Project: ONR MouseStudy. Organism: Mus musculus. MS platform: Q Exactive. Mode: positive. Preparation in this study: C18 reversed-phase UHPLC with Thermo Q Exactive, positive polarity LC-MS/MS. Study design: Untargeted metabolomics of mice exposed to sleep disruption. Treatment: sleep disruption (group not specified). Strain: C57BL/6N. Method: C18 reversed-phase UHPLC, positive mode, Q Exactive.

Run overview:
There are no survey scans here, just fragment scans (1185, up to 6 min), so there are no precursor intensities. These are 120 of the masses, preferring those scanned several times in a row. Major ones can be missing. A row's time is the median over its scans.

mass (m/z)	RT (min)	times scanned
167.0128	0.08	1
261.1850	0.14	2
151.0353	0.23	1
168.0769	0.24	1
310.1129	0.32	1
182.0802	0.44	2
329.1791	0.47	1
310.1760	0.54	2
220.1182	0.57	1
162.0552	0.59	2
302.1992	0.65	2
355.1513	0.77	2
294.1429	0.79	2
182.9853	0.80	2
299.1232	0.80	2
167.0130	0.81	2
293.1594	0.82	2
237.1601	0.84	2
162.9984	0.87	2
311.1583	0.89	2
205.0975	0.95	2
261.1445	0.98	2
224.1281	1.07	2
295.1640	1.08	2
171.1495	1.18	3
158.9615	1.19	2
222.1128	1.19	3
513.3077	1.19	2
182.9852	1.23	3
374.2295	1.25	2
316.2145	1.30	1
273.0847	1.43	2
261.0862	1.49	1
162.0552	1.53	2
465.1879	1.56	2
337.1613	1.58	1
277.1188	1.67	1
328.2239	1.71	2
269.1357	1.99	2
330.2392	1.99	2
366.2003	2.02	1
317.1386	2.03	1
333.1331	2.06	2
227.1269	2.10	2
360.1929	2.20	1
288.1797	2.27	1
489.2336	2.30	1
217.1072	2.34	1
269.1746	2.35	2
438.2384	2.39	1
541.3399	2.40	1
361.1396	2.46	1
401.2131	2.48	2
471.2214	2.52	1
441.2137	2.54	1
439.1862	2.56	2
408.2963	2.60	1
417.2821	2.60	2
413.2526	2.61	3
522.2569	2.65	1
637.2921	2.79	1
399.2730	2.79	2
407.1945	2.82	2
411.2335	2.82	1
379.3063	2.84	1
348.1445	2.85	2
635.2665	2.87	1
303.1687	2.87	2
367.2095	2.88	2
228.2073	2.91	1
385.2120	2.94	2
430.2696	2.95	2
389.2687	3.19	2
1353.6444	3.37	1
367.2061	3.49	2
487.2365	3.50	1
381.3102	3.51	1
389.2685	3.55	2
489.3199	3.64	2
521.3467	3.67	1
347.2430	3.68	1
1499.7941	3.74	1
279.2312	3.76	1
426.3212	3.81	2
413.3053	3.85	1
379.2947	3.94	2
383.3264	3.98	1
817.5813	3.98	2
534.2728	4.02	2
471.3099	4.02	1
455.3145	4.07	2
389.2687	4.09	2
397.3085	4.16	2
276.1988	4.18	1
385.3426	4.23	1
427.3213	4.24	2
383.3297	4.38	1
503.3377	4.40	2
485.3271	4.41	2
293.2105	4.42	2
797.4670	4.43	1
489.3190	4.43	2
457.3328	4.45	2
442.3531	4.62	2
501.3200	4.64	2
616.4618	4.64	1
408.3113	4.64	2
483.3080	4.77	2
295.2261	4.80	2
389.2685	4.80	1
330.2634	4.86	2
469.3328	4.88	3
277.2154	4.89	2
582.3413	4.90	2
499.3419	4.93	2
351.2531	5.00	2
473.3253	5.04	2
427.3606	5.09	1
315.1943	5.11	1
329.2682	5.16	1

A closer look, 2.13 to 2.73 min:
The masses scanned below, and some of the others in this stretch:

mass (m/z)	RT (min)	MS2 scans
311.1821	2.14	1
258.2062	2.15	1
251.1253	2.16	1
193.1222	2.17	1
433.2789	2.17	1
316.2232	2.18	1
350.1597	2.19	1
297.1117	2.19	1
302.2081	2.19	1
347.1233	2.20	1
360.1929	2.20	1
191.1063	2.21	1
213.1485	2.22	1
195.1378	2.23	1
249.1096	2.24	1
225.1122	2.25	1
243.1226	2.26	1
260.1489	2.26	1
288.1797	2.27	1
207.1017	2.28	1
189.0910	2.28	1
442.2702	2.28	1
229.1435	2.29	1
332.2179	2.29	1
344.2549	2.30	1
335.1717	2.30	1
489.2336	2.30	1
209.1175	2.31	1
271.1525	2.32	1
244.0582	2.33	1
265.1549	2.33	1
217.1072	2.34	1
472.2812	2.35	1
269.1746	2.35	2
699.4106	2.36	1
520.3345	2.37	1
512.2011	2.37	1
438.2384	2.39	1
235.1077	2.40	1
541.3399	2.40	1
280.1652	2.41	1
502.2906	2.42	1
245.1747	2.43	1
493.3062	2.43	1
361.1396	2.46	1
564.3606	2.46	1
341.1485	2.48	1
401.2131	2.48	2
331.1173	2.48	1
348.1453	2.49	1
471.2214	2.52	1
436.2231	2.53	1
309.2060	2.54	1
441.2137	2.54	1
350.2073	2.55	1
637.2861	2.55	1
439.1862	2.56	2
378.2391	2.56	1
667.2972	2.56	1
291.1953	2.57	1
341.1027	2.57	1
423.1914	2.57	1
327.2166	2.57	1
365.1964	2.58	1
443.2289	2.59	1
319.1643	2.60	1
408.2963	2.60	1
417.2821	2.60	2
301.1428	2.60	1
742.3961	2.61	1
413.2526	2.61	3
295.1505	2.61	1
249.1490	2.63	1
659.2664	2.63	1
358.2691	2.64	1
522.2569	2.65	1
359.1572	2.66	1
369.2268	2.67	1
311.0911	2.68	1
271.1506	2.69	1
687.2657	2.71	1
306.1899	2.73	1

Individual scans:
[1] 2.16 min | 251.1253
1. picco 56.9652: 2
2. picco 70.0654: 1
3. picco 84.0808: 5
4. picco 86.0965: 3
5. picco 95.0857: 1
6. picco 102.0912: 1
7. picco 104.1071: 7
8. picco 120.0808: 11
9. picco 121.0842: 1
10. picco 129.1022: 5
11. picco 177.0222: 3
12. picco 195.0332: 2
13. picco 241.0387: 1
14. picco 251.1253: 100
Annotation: Low-mass fragments fit 120.0808 C8H10N+, 104.1071 C5H14NO+, 95.0857 C7H11+, 86.0965 C5H12N+, 84.0808 C5H10N+, 70.0654 C4H8N+. Possible markers: 120.0808 (phenylalanine immonium), 104.1071 (choline), 86.0965 (leucine or isoleucine immonium).

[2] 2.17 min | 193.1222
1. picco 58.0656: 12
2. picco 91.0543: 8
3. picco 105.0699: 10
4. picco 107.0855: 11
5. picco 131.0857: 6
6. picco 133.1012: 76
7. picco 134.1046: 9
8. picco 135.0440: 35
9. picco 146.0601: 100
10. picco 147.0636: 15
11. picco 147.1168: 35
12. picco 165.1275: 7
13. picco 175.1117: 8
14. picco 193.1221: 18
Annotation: Ion formula C12H17O2+; adduct and structure open.
Assigned peaks: m/z 193.1221 precursor; m/z 175.1117 C12H15O+ loss of H2O; m/z 165.1275 C11H17O+ loss of CO; m/z 147.1168 C11H15+ loss of CH2O2; m/z 135.0440 C8H7O2+ loss of C4H10; m/z 133.1012 C10H13+ loss of C2H4O2; m/z 131.0857 C10H11+ loss of C2H6O2; m/z 107.0855 C8H11+ loss of C4H6O2; m/z 105.0699 C8H9+ loss of C4H8O2; m/z 91.0543 C7H7+ loss of C5H10O2

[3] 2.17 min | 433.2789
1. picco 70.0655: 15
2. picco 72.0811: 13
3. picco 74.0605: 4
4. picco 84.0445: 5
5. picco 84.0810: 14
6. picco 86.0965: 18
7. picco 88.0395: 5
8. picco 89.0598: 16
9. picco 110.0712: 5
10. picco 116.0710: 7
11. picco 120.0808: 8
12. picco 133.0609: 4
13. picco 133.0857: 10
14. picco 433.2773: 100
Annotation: Low-mass fragments fit 120.0808 C8H10N+, 116.0710 C5H10NO2+, 89.0598 C4H9O2+, 88.0395 C3H6NO2+, 86.0965 C5H12N+, 84.0810 C5H10N+, 84.0445 C4H6NO+, 74.0605 C3H8NO+, 72.0811 C4H10N+, 70.0655 C4H8N+. Possible markers: 120.0808 (phenylalanine immonium), 89.0598 (polyethylene glycol unit), 86.0965 (leucine or isoleucine immonium).

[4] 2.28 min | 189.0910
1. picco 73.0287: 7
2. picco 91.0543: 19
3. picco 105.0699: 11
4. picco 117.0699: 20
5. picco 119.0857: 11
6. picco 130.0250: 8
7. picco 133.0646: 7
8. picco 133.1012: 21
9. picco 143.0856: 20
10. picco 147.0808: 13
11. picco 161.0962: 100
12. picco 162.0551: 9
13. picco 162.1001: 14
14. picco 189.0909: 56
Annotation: Ion formula C12H13O2+; adduct and structure open.
Assigned peaks: m/z 189.0909 precursor; m/z 161.0962 C11H13O+ loss of CO; m/z 147.0808 C10H11O+ loss of C2H2O; m/z 143.0856 C11H11+ loss of CH2O2; m/z 133.1012 C10H13+ loss of C2O2; m/z 133.0646 C9H9O+ loss of C3H4O; m/z 119.0857 C9H11+ loss of C3H2O2; m/z 117.0699 C9H9+ loss of C3H4O2; m/z 105.0699 C8H9+ loss of C4H4O2; m/z 91.0543 C7H7+ loss of C5H6O2; m/z 73.0287 C3H5O2+ loss of C9H8

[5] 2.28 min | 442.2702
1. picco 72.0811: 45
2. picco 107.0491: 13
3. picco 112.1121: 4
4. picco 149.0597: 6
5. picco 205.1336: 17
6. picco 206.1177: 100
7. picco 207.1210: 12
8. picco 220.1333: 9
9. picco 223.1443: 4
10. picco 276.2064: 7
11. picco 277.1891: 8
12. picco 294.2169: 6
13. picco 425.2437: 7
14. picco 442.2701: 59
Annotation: C25H36N3O4+; most likely C25H35N3O4 as [M+H]+. No structure assigned. Class: Phenols.
Candidates for C25H35N3O4 [M+H]+, with the chance of each: NCCCCN(CCCNC(=O)CCc1ccc(O)cc1)C(=O)CCc1ccc(O)cc1 (in silico) (0.17); O=C(CCc1ccc(O)cc1)NCCCCNCCCNC(=O)CCc1ccc(O)cc1 (in silico) (0.03); not listed (0.80)
Assigned peaks: m/z 442.2701 precursor; m/z 425.2437 C25H33N2O4+ loss of NH3; m/z 294.2169 C16H28N3O2+ loss of C9H8O2; m/z 276.2064 C16H26N3O+ loss of C9H10O3; m/z 220.1333 C13H18NO2+; m/z 206.1177 C12H16NO2+; m/z 205.1336 C12H17N2O+; m/z 149.0597 C9H9O2+; m/z 107.0491 C7H7O+; m/z 72.0811 C4H10N+

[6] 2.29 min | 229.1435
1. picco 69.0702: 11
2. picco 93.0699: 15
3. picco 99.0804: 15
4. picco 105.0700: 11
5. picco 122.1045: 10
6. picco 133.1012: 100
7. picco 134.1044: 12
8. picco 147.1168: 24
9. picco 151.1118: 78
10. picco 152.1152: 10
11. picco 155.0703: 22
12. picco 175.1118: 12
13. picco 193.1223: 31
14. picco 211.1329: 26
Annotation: C12H21O4+; most likely C12H20O4 as [M+H]+. No structure assigned.
Candidates for C12H20O4 [M+H]+, with the chance of each: 11-hydroxy-9,10-dihydrojasmonic acid, CC(O)CCCC1C(=O)CCC1CC(=O)O (0.09); 12-hydroxy-9,10-dihydrojasmonic acid, O=C(O)CC1CCC(=O)C1CCCCCO (0.06); CCC(O)CCC1C(=O)CCC1CC(=O)O (in silico) (0.03); not listed (0.82)
Assigned peaks: m/z 211.1329 C12H19O3+ loss of H2O; m/z 193.1223 C12H17O2+ loss of 2 H2O; m/z 175.1118 C12H15O+ loss of 3 H2O; m/z 155.0703 C8H11O3+ loss of C4H10O; m/z 151.1118 C10H15O+ loss of C2H6O3; m/z 147.1168 C11H15+; m/z 133.1012 C10H13+; m/z 105.0700 C8H9+; m/z 99.0804 C6H11O+ loss of C6H10O3; m/z 93.0699 C7H9+ loss of C5H12O4; m/z 69.0702 C5H9+ loss of C7H12O4

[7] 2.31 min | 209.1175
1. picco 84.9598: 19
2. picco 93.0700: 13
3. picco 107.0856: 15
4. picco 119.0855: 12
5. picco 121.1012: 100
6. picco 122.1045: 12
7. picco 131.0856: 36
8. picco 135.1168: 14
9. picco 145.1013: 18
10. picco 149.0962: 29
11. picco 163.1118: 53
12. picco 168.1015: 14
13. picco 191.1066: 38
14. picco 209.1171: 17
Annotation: Ion formula C12H17O3+; adduct and structure open.
Assigned peaks: m/z 209.1171 precursor; m/z 191.1066 C12H15O2+ loss of H2O; m/z 163.1118 C11H15O+ loss of CH2O2; m/z 149.0962 C10H13O+ loss of C2H4O2; m/z 145.1013 C11H13+ loss of CH2O2 + H2O; m/z 135.1168 C10H15+ loss of C2H2O3; m/z 131.0856 C10H11+ loss of C2H6O3; m/z 119.0855 C9H11+ loss of C3H6O3; m/z 107.0856 C8H11+ loss of C4H6O3; m/z 93.0700 C7H9+ loss of C5H8O3

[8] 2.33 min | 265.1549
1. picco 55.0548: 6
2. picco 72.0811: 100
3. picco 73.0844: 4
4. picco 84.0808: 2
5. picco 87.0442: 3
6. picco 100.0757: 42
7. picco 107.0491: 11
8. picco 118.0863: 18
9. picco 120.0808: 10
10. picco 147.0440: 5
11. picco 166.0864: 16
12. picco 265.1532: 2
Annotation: C14H21N2O3+; most likely C14H20N2O3 as [M+H]+. No structure assigned. Class: Carboxylic acids and derivatives.
Candidates for C14H20N2O3 [M+H]+, with the chance of each: Valylphenylalanine, CC(C)C(N)C(=O)NC(Cc1ccccc1)C(=O)O (0.39); not listed (0.61)
Assigned peaks: m/z 265.1532 precursor; m/z 166.0864 C9H12NO2+ loss of C5H9NO; m/z 147.0440 C9H7O2+ loss of C5H14N2O; m/z 120.0808 C8H10N+ loss of C6H11NO3; m/z 118.0863 C5H12NO2+ loss of C9H9NO; m/z 107.0491 C7H7O+ loss of C7H14N2O2; m/z 100.0757 C5H10NO+ loss of C9H11NO2; m/z 72.0811 C4H10N+ loss of C10H11NO3; m/z 55.0548 C4H7+

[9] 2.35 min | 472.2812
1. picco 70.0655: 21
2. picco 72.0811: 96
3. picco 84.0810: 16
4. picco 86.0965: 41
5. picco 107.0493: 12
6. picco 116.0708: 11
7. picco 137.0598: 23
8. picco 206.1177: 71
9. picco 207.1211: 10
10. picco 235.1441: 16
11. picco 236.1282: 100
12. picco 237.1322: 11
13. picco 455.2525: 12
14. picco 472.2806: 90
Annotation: C26H38N3O5+; most likely C26H37N3O5 as [M+H]+. No structure assigned. Class: Phenols.
Candidates for C26H37N3O5 [M+H]+, with the chance of each: COc1cc(CCC(=O)NCCCN(CCCCN)C(=O)CCc2ccc(O)cc2)ccc1O (in silico) (0.12); COc1cc(CCC(=O)N(CCCCN)CCCNC(=O)CCc2ccc(O)cc2)ccc1O (in silico) (0.05); not listed (0.83)
Assigned peaks: m/z 472.2806 precursor; m/z 455.2525 C26H35N2O5+ loss of NH3; m/z 236.1282 C13H18NO3+; m/z 235.1441 C13H19N2O2+; m/z 206.1177 C12H16NO2+; m/z 137.0598 C8H9O2+; m/z 116.0708 C5H10NO2+; m/z 107.0493 C7H7O+; m/z 86.0965 C5H12N+; m/z 84.0810 C5H10N+; m/z 72.0811 C4H10N+; m/z 70.0655 C4H8N+

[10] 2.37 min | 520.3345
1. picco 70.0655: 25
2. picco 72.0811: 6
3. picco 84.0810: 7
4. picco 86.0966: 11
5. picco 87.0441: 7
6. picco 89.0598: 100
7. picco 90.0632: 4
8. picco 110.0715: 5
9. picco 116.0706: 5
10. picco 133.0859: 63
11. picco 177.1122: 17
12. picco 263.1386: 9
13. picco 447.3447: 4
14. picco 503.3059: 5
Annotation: Ion formula C22H50NO12+; adduct and structure open. Class: Organooxygen compounds.
Assigned peaks: m/z 503.3059 C22H47O12+ loss of NH3; m/z 177.1122 C8H17O4+; m/z 133.0859 C6H13O3+; m/z 89.0598 C4H9O2+; m/z 87.0441 C4H7O2+

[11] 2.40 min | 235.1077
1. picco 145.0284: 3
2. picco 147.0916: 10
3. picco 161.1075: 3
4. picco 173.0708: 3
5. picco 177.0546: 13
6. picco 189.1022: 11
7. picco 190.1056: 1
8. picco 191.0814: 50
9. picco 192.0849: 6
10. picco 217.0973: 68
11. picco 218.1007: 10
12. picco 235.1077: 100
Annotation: Ion formula C12H15N2O3+; adduct and structure open.
Assigned peaks: m/z 235.1077 precursor; m/z 217.0973 C12H13N2O2+ loss of H2O; m/z 191.0814 C10H11N2O2+ loss of C2H4O; m/z 189.1022 C11H13N2O+ loss of CH2O2; m/z 177.0546 C10H9O3+ loss of C2H6N2; m/z 161.1075 C10H13N2+ loss of C2H2O3; m/z 147.0916 C9H11N2+ loss of C3H4O3; m/z 145.0284 C9H5O2+ loss of C3H10N2O

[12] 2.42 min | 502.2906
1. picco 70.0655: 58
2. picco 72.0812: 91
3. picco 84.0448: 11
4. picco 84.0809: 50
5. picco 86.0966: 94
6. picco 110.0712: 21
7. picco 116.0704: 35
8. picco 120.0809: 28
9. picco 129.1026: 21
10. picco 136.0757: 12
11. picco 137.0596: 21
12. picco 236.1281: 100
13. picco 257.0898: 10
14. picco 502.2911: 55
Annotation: C27H40N3O6+; most likely C27H39N3O6 as [M+H]+. No structure assigned. Class: Phenols.
Candidates for C27H39N3O6 [M+H]+, with the chance of each: COc1cc(CCC(=O)NCCCCNCCCNC(=O)CCc2ccc(O)c(OC)c2)ccc1O (in silico) (0.07); COc1cc(CCC(=O)NCCCN(CCCCN)C(=O)CCc2ccc(O)c(OC)c2)ccc1O (in silico) (0.03); not listed (0.90)
Assigned peaks: m/z 502.2911 precursor; m/z 257.0898 C11H15NO6+•; m/z 236.1281 C13H18NO3+; m/z 137.0596 C8H9O2+; m/z 136.0757 C8H10NO+; m/z 129.1026 C6H13N2O+; m/z 120.0809 C8H10N+; m/z 116.0704 C5H10NO2+; m/z 110.0712 C5H8N3+; m/z 86.0966 C5H12N+; m/z 84.0809 C5H10N+; m/z 84.0448 C4H6NO+; m/z 72.0812 C4H10N+; m/z 70.0655 C4H8N+

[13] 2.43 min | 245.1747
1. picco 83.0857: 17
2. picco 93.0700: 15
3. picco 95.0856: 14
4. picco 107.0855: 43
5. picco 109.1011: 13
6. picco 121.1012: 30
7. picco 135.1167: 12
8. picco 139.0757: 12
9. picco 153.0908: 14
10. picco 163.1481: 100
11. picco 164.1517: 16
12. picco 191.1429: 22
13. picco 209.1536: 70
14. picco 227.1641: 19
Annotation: C13H25O4+; most likely C13H24O4 as [M+H]+. No structure assigned.
Assigned peaks: m/z 227.1641 C13H23O3+ loss of H2O; m/z 209.1536 C13H21O2+ loss of 2 H2O; m/z 191.1429 C13H19O+ loss of 3 H2O; m/z 163.1481 C12H19+; m/z 135.1167 C10H15+; m/z 109.1011 C8H13+ loss of C5H12O4; m/z 107.0855 C8H11+; m/z 95.0856 C7H11+ loss of C6H14O4; m/z 93.0700 C7H9+; m/z 83.0857 C6H11+ loss of C7H14O4

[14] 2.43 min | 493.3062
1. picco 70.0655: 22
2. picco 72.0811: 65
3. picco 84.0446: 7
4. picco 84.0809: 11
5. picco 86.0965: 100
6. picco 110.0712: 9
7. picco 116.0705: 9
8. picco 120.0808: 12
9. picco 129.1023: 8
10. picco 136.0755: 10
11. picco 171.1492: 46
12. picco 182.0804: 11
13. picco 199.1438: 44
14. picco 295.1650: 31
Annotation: C25H41N4O6+; most likely C25H40N4O6 as [M+H]+. No structure assigned. Class: Polypeptides.
Candidates for C25H40N4O6 [M+H]+, with the chance of each: CCC(C)C(NC(=O)C(NC(=O)C(N)C(C)C)C(C)C)C(=O)NC(Cc1ccc(O)cc1)C(=O)O (in silico) (0.13); CC(C)CC(NC(=O)C(NC(=O)C(N)C(C)C)C(C)C)C(=O)NC(Cc1ccc(O)cc1)C(=O)O (in silico) (0.04); not listed (0.83)
Assigned peaks: m/z 295.1650 C15H23N2O4+ loss of C10H18N2O2; m/z 199.1438 C10H19N2O2+; m/z 182.0804 C9H12NO3+; m/z 171.1492 C9H19N2O+; m/z 136.0755 C8H10NO+; m/z 129.1023 C6H13N2O+; m/z 120.0808 C8H10N+; m/z 116.0705 C5H10NO2+; m/z 110.0712 C5H8N3+; m/z 86.0965 C5H12N+; m/z 84.0809 C5H10N+; m/z 84.0446 C4H6NO+; m/z 72.0811 C4H10N+; m/z 70.0655 C4H8N+

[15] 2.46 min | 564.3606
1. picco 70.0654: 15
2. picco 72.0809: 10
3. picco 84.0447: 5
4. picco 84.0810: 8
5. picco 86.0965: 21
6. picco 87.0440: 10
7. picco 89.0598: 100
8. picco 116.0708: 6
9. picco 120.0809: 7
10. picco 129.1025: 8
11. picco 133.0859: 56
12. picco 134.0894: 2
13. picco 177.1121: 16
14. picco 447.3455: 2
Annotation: Ion formula C24H54NO13+; adduct and structure open. Class: Organooxygen compounds.
Assigned peaks: m/z 177.1121 C8H17O4+; m/z 133.0859 C6H13O3+; m/z 89.0598 C4H9O2+; m/z 87.0440 C4H7O2+

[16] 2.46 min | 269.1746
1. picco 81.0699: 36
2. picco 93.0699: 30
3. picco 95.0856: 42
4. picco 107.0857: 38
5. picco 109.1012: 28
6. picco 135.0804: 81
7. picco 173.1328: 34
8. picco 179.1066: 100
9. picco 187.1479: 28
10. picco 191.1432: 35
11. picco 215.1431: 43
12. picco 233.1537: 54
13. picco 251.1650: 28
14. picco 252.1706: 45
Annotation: Level 4: C15H25O4+.
Assigned peaks: m/z 252.1706 C15H24O3+•; m/z 251.1650 C15H23O3+ loss of H2O; m/z 233.1537 C15H21O2+ loss of 2 H2O; m/z 215.1431 C15H19O+ loss of 3 H2O; m/z 191.1432 C13H19O+ loss of C2H6O3; m/z 187.1479 C14H19+; m/z 179.1066 C11H15O2+ loss of C4H10O2; m/z 173.1328 C13H17+; m/z 135.0804 C9H11O+ loss of C6H14O3; m/z 109.1012 C8H13+ loss of C7H12O4; m/z 107.0857 C8H11+ loss of C7H14O4; m/z 95.0856 C7H11+ loss of C8H14O4; m/z 93.0699 C7H9+ loss of C8H16O4; m/z 81.0699 C6H9+ loss of C9H16O4

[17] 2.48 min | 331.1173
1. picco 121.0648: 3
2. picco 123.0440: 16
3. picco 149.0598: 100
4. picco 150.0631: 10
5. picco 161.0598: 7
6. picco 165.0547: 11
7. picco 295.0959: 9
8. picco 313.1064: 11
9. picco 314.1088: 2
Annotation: C18H19O6+; most likely C18H18O6 as [M+H]+. No structure assigned. Class: Furanoid lignans.
Candidates for C18H18O6 [M+H]+, with the chance of each: 3,4-bis[(3,4-dihydroxyphenyl)methyl]oxolan-2-one, O=C1OCC(Cc2ccc(O)c(O)c2)C1Cc1ccc(O)c(O)c1 (0.13); O=C1OCC(Cc2cc(O)cc(O)c2)C1Cc1cc(O)cc(O)c1 (in silico) (0.06); not listed (0.81)
Assigned peaks: m/z 313.1064 C18H17O5+ loss of H2O; m/z 295.0959 C18H15O4+ loss of 2 H2O; m/z 165.0547 C9H9O3+ loss of C9H10O3; m/z 161.0598 C10H9O2+ loss of C8H10O4; m/z 149.0598 C9H9O2+ loss of C9H10O4; m/z 123.0440 C7H7O2+

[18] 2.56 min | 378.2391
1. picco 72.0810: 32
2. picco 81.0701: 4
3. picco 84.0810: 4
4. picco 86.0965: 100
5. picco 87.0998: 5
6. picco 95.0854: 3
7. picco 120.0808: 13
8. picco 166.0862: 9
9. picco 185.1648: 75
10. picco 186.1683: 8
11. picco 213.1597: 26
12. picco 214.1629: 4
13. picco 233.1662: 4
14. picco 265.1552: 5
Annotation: C20H32N3O4+; most likely C20H31N3O4 as [M+H]+. No structure assigned. Class: Polypeptides.
Candidates for C20H31N3O4 [M+H]+, with the chance of each: Ile-Val-Phe, CCC(C)C(N)C(=O)NC(C(=O)NC(Cc1ccccc1)C(=O)O)C(C)C (0.44); Leu-Val-Phe, CC(C)CC(N)C(=O)NC(C(=O)NC(Cc1ccccc1)C(=O)O)C(C)C (0.04); Val-Ile-Phe, CCC(C)C(NC(=O)C(N)C(C)C)C(=O)NC(Cc1ccccc1)C(=O)O (0.03); not listed (0.49)
Assigned peaks: m/z 265.1552 C14H21N2O3+ loss of C6H11NO; m/z 233.1662 C14H21N2O+ loss of C6H11NO3; m/z 213.1597 C11H21N2O2+ loss of C9H11NO2; m/z 185.1648 C10H21N2O+ loss of C10H11NO3; m/z 166.0862 C9H12NO2+; m/z 120.0808 C8H10N+; m/z 86.0965 C5H12N+; m/z 72.0810 C4H10N+

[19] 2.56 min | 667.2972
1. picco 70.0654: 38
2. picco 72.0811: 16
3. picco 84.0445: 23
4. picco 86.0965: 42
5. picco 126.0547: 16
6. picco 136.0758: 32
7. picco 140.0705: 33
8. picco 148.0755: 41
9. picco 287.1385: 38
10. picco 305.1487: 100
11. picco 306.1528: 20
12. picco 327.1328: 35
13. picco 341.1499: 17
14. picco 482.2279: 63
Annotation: Ion formula probably C34H43N4O10+.
Assigned peaks: m/z 482.2279 C26H32N3O6+ loss of C8H11NO4; m/z 341.1499 C19H21N2O4+; m/z 327.1328 C18H19N2O4+; m/z 305.1487 C16H21N2O4+; m/z 287.1385 C16H19N2O3+; m/z 148.0755 C9H10NO+; m/z 140.0705 C7H10NO2+; m/z 136.0758 C8H10NO+; m/z 126.0547 C6H8NO2+; m/z 86.0965 C5H12N+; m/z 84.0445 C4H6NO+; m/z 72.0811 C4H10N+; m/z 70.0654 C4H8N+

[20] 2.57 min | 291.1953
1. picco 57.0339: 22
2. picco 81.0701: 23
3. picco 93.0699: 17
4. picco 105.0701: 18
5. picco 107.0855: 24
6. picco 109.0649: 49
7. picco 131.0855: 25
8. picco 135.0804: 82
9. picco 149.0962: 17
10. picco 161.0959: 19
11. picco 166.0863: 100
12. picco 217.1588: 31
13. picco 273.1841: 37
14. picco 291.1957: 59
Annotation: Losses from the precursor: H2O to 273.1841. Low-mass fragments fit 131.0855 C10H11+, 107.0855 C8H11+, 105.0701 C8H9+, 93.0699 C7H9+, 81.0701 C6H9+, 57.0339 C3H5O+.

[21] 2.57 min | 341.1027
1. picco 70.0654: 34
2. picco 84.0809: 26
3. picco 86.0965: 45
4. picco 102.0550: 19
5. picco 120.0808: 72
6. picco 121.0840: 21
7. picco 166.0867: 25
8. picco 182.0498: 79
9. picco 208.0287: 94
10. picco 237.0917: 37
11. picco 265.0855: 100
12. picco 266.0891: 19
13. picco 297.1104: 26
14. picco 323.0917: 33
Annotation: Losses from the precursor: H2O to 323.0917. Low-mass fragments fit 120.0808 C8H10N+, 102.0550 C4H8NO2+, 86.0965 C5H12N+, 84.0809 C5H10N+, 70.0654 C4H8N+. Possible markers: 120.0808 (phenylalanine immonium), 86.0965 (leucine or isoleucine immonium), 84.0809 (lysine or pipecolate immonium).

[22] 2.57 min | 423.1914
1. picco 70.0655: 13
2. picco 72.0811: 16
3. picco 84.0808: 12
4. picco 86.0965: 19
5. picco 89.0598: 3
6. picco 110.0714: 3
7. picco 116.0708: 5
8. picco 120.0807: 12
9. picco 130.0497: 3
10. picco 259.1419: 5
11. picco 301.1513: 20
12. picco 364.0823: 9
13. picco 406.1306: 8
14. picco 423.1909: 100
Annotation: Ion formula probably C22H28N2NaO5+. Another ion of the same compound would help confirm this.
Assigned peaks: m/z 423.1909 precursor; m/z 301.1513 C15H22N2NaO3+ loss of C7H6O2; m/z 259.1419 C13H20N2NaO2+ loss of C9H8O3; m/z 130.0497 C5H8NO3+; m/z 120.0807 C8H10N+; m/z 116.0708 C5H10NO2+; m/z 86.0965 C5H12N+; m/z 84.0808 C5H10N+; m/z 72.0811 C4H10N+; m/z 70.0655 C4H8N+

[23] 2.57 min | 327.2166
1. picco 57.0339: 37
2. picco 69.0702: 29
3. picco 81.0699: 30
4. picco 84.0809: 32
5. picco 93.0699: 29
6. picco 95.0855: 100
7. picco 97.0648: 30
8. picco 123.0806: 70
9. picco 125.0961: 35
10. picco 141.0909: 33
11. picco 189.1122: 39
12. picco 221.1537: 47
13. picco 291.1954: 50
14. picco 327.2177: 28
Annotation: Losses from the precursor: 2 H2O to 291.1954. Low-mass fragments fit 95.0855 C7H11+, 93.0699 C7H9+, 84.0809 C5H10N+, 81.0699 C6H9+, 69.0702 C5H9+, 57.0339 C3H5O+. Possible markers: 84.0809 (lysine or pipecolate immonium).

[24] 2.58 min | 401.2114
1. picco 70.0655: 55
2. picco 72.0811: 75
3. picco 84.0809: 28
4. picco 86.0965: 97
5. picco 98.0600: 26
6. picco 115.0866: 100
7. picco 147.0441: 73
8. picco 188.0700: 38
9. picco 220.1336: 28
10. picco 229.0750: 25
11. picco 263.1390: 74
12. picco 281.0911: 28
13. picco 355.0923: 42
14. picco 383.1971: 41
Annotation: Low-mass fragments fit 115.0866 C5H11N2O+, 86.0965 C5H12N+, 84.0809 C5H10N+, 72.0811 C4H10N+, 70.0655 C4H8N+. Possible markers: 86.0965 (leucine or isoleucine immonium), 84.0809 (lysine or pipecolate immonium), 70.0655 (proline immonium).

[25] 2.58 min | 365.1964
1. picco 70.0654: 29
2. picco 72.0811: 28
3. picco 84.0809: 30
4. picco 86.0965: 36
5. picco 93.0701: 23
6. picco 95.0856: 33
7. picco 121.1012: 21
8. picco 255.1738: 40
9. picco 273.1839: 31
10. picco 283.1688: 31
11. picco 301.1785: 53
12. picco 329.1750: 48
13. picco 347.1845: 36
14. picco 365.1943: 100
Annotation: Losses from the precursor: H2O to 347.1845, 2 H2O to 329.1750. Ranked ion formulas (unconfirmed): C21H25N4O2+ 0.59. Top candidate: [M+H]+ of C21H24N4O2. Assuming C21H25N4O2+: peaks explained: 347.1845 C21H23N4O+, 329.1750 C21H21N4+, 283.1688 C19H23O2+, 255.1738 C18H23O+, 95.0856 C7H11+, 93.0701 C7H9+, 86.0965 C5H12N+, 84.0809 C5H10N+, 72.0811 C4H10N+, 70.0654 C4H8N+.

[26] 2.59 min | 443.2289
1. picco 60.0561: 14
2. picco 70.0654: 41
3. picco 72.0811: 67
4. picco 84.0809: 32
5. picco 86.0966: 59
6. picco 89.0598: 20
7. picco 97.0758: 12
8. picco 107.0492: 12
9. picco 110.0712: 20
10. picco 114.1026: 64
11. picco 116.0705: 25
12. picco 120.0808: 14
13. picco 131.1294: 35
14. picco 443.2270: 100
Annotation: C23H31N4O5+; most likely C23H30N4O5 as [M+H]+. No structure assigned. A better scan would help confirm this.
Assigned peaks: m/z 443.2270 precursor; m/z 131.1294 C5H15N4+; m/z 120.0808 C8H10N+; m/z 116.0705 C5H10NO2+; m/z 114.1026 C5H12N3+; m/z 110.0712 C5H8N3+; m/z 107.0492 C7H7O+; m/z 97.0758 C5H9N2+; m/z 86.0966 C5H12N+; m/z 84.0809 C5H10N+; m/z 72.0811 C4H10N+; m/z 70.0654 C4H8N+

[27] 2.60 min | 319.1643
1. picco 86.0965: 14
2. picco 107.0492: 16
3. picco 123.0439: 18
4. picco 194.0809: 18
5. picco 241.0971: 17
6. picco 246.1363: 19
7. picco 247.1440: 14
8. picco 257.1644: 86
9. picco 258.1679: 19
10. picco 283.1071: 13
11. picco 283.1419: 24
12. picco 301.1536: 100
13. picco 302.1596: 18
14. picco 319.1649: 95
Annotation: C17H23N2O4+; most likely C17H22N2O4 as [M+H]+. No structure assigned.
Assigned peaks: m/z 319.1649 precursor; m/z 301.1536 C17H21N2O3+ loss of H2O; m/z 257.1644 C16H21N2O+ loss of CH2O3; m/z 247.1440 C14H19N2O2+ loss of C3H4O2; m/z 246.1363 C14H18N2O2+•; m/z 241.0971 C14H13N2O2+; m/z 194.0809 C10H12NO3+ loss of C7H11NO; m/z 123.0439 C7H7O2+ loss of C10H16N2O2; m/z 107.0492 C7H7O+; m/z 86.0965 C5H12N+

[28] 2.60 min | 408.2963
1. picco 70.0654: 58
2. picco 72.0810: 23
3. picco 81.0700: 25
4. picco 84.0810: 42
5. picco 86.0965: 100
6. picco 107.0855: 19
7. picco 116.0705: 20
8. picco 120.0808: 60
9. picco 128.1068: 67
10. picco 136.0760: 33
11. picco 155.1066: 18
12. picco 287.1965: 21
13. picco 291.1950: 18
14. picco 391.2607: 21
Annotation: Low-mass fragments fit 136.0760 C8H10NO+, 120.0808 C8H10N+, 116.0705 C5H10NO2+, 107.0855 C8H11+, 86.0965 C5H12N+, 84.0810 C5H10N+, 81.0700 C6H9+, 72.0810 C4H10N+, 70.0654 C4H8N+. Possible markers: 136.0760 (tyrosine immonium), 120.0808 (phenylalanine immonium), 86.0965 (leucine or isoleucine immonium). Ranked ion formulas (unconfirmed): C20H42NO7+ 0.39.

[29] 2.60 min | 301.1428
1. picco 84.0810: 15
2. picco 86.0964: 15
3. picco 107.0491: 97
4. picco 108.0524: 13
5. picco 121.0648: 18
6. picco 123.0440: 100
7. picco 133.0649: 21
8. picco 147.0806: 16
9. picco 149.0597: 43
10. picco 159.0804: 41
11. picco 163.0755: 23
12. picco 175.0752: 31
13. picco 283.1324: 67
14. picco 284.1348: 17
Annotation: Losses from the precursor: H2O to 283.1324. Low-mass fragments fit 86.0964 C5H12N+, 84.0810 C5H10N+. Possible markers: 86.0964 (leucine or isoleucine immonium).

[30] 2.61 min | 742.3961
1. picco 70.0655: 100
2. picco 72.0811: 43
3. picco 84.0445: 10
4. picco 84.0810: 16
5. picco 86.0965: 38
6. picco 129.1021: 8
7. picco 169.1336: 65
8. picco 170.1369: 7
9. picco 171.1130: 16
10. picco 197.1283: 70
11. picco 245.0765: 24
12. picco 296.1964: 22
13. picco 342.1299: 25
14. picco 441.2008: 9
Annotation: C33H56N7O12+; most likely C33H55N7O12 as [M+H]+. No structure assigned.
Assigned peaks: m/z 441.2008 C19H29N4O8+; m/z 296.1964 C15H26N3O3+; m/z 197.1283 C10H17N2O2+; m/z 171.1130 C8H15N2O2+; m/z 169.1336 C9H17N2O+; m/z 129.1021 C6H13N2O+; m/z 86.0965 C5H12N+; m/z 84.0810 C5H10N+; m/z 84.0445 C4H6NO+; m/z 72.0811 C4H10N+; m/z 70.0655 C4H8N+

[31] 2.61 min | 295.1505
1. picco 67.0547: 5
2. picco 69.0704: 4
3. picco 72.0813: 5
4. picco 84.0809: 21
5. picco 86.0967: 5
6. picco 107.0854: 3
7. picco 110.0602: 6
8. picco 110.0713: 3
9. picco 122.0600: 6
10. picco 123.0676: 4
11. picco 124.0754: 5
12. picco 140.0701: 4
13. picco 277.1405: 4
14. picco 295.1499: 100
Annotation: Losses from the precursor: H2O to 277.1405. Low-mass fragments fit 107.0854 C8H11+, 86.0967 C5H12N+, 84.0809 C5H10N+, 72.0813 C4H10N+, 69.0704 C5H9+, 67.0547 C5H7+. Possible markers: 86.0967 (leucine or isoleucine immonium), 84.0809 (lysine or pipecolate immonium). Ranked ion formulas (unconfirmed): C11H23N2O7+ 0.18; C12H27N2O2S2+ 0.09.

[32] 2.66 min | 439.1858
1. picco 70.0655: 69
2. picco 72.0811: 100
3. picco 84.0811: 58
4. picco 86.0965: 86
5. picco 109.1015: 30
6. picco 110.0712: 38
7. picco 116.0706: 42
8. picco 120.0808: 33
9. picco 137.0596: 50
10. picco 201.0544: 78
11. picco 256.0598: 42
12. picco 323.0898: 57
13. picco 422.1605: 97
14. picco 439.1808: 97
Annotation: Losses from the precursor: NH3 to 422.1605. Ranked ion formulas (unconfirmed): C16H31N4O8S+ 0.53. Assuming C16H31N4O8S+: assigned ions: 422.1605 C16H28N3O8S+, 323.0898 C11H19N2O7S+, 256.0598 C6H14N3O6S+, 137.0596 C8H9O2+, 120.0808 C8H10N+, 116.0706 C5H10NO2+, 110.0712 C5H8N3+, 109.1015 C8H13+, 86.0965 C5H12N+, 84.0811 C5H10N+, 72.0811 C4H10N+, 70.0655 C4H8N+.

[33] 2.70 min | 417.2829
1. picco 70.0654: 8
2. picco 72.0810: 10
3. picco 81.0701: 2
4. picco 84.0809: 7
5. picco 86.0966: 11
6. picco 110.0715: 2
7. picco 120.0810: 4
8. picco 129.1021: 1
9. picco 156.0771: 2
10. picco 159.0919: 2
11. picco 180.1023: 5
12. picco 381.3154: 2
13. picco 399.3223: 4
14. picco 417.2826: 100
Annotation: Low-mass fragments fit 120.0810 C8H10N+, 86.0966 C5H12N+, 84.0809 C5H10N+, 81.0701 C6H9+, 72.0810 C4H10N+, 70.0654 C4H8N+. Possible markers: 120.0810 (phenylalanine immonium), 86.0966 (leucine or isoleucine immonium), 84.0809 (lysine or pipecolate immonium).

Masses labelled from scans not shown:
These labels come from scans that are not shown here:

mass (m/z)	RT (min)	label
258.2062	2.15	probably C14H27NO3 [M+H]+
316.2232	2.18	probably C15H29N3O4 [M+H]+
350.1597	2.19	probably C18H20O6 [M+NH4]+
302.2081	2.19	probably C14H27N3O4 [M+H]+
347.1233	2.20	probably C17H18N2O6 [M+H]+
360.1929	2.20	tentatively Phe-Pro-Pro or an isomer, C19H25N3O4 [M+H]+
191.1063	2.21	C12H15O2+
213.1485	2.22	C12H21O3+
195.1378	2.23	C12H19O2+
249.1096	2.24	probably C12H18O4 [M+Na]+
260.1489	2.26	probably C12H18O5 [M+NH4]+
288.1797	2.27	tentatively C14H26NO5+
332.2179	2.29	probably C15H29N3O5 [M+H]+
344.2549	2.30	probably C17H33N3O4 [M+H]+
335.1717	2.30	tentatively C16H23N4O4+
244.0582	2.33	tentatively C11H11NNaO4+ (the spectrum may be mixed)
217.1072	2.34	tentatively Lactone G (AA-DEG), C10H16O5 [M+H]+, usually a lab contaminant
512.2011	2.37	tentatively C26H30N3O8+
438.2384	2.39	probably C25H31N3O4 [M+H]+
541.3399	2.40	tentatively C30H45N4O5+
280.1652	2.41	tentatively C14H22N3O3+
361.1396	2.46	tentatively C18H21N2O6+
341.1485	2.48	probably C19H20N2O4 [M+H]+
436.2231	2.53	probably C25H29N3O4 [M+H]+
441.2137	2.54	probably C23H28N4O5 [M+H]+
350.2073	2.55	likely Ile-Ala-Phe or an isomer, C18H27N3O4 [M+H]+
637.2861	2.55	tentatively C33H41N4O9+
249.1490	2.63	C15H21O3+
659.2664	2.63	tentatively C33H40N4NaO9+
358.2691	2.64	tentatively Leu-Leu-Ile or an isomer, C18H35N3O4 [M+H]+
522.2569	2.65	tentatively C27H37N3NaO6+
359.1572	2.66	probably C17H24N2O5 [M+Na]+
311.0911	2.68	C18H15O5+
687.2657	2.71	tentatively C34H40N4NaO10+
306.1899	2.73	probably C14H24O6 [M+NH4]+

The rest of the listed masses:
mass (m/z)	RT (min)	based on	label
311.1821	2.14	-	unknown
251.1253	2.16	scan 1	unknown
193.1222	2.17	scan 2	C12H17O2+
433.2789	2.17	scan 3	unknown
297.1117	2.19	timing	probably [M+H-2H2O]+ of the molecule that gives 350.1597 (C18H20O6)
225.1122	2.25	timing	probably [M+H-H2O]+ of the molecule that gives 260.1489 (C12H18O5)
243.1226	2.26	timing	probably [M+H]+ of the molecule that gives 260.1489 (C12H18O5)
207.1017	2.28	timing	probably [M+H-2H2O]+ of the molecule that gives 260.1489 (C12H18O5)
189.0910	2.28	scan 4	C12H13O2+
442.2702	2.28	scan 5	probably C25H35N3O4 [M+H]+
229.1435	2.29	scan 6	probably C12H20O4 [M+H]+
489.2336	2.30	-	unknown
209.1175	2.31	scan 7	C12H17O3+
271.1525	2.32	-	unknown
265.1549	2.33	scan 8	probably C14H20N2O3 [M+H]+
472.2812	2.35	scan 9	probably C26H37N3O5 [M+H]+
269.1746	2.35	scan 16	C15H25O4+
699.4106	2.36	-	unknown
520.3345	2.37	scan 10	C22H50NO12+
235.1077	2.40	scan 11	C12H15N2O3+
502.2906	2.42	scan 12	probably C27H39N3O6 [M+H]+
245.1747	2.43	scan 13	probably C13H24O4 [M+H]+
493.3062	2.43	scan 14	probably C25H40N4O6 [M+H]+
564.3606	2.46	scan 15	C24H54NO13+
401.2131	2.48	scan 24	unknown
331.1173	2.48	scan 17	probably C18H18O6 [M+H]+
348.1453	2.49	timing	probably [M+NH4]+ of the molecule that gives 331.1173 (C18H18O6)
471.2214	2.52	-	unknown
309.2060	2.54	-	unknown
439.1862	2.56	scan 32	unknown
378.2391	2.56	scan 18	probably C20H31N3O4 [M+H]+
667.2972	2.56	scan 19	tentatively C34H43N4O10+
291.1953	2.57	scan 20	unknown
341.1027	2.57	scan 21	unknown
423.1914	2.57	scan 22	tentatively C22H28N2NaO5+
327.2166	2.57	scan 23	unknown
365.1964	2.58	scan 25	unknown
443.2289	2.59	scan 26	probably C23H30N4O5 [M+H]+
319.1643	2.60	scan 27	probably C17H22N2O4 [M+H]+
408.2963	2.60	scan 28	unknown
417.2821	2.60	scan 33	unknown
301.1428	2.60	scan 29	unknown
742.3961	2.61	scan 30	probably C33H55N7O12 [M+H]+
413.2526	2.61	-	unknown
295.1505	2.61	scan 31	unknown
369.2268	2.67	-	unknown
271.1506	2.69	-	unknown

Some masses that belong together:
- At 2.19 min, 2 masses probably come from one molecule, C18H20O6: 350.1597 [M+NH4]+ and 297.1117 [M+H-2H2O]+.
- At 2.26 min, 4 masses probably come from one molecule, C12H18O5: 260.1489 [M+NH4]+, 243.1226 [M+H]+, 225.1122 [M+H-H2O]+ and 207.1017 [M+H-2H2O]+.
- At 2.48 min, 2 masses probably come from one molecule, C18H18O6: 331.1173 [M+H]+ and 348.1453 [M+NH4]+.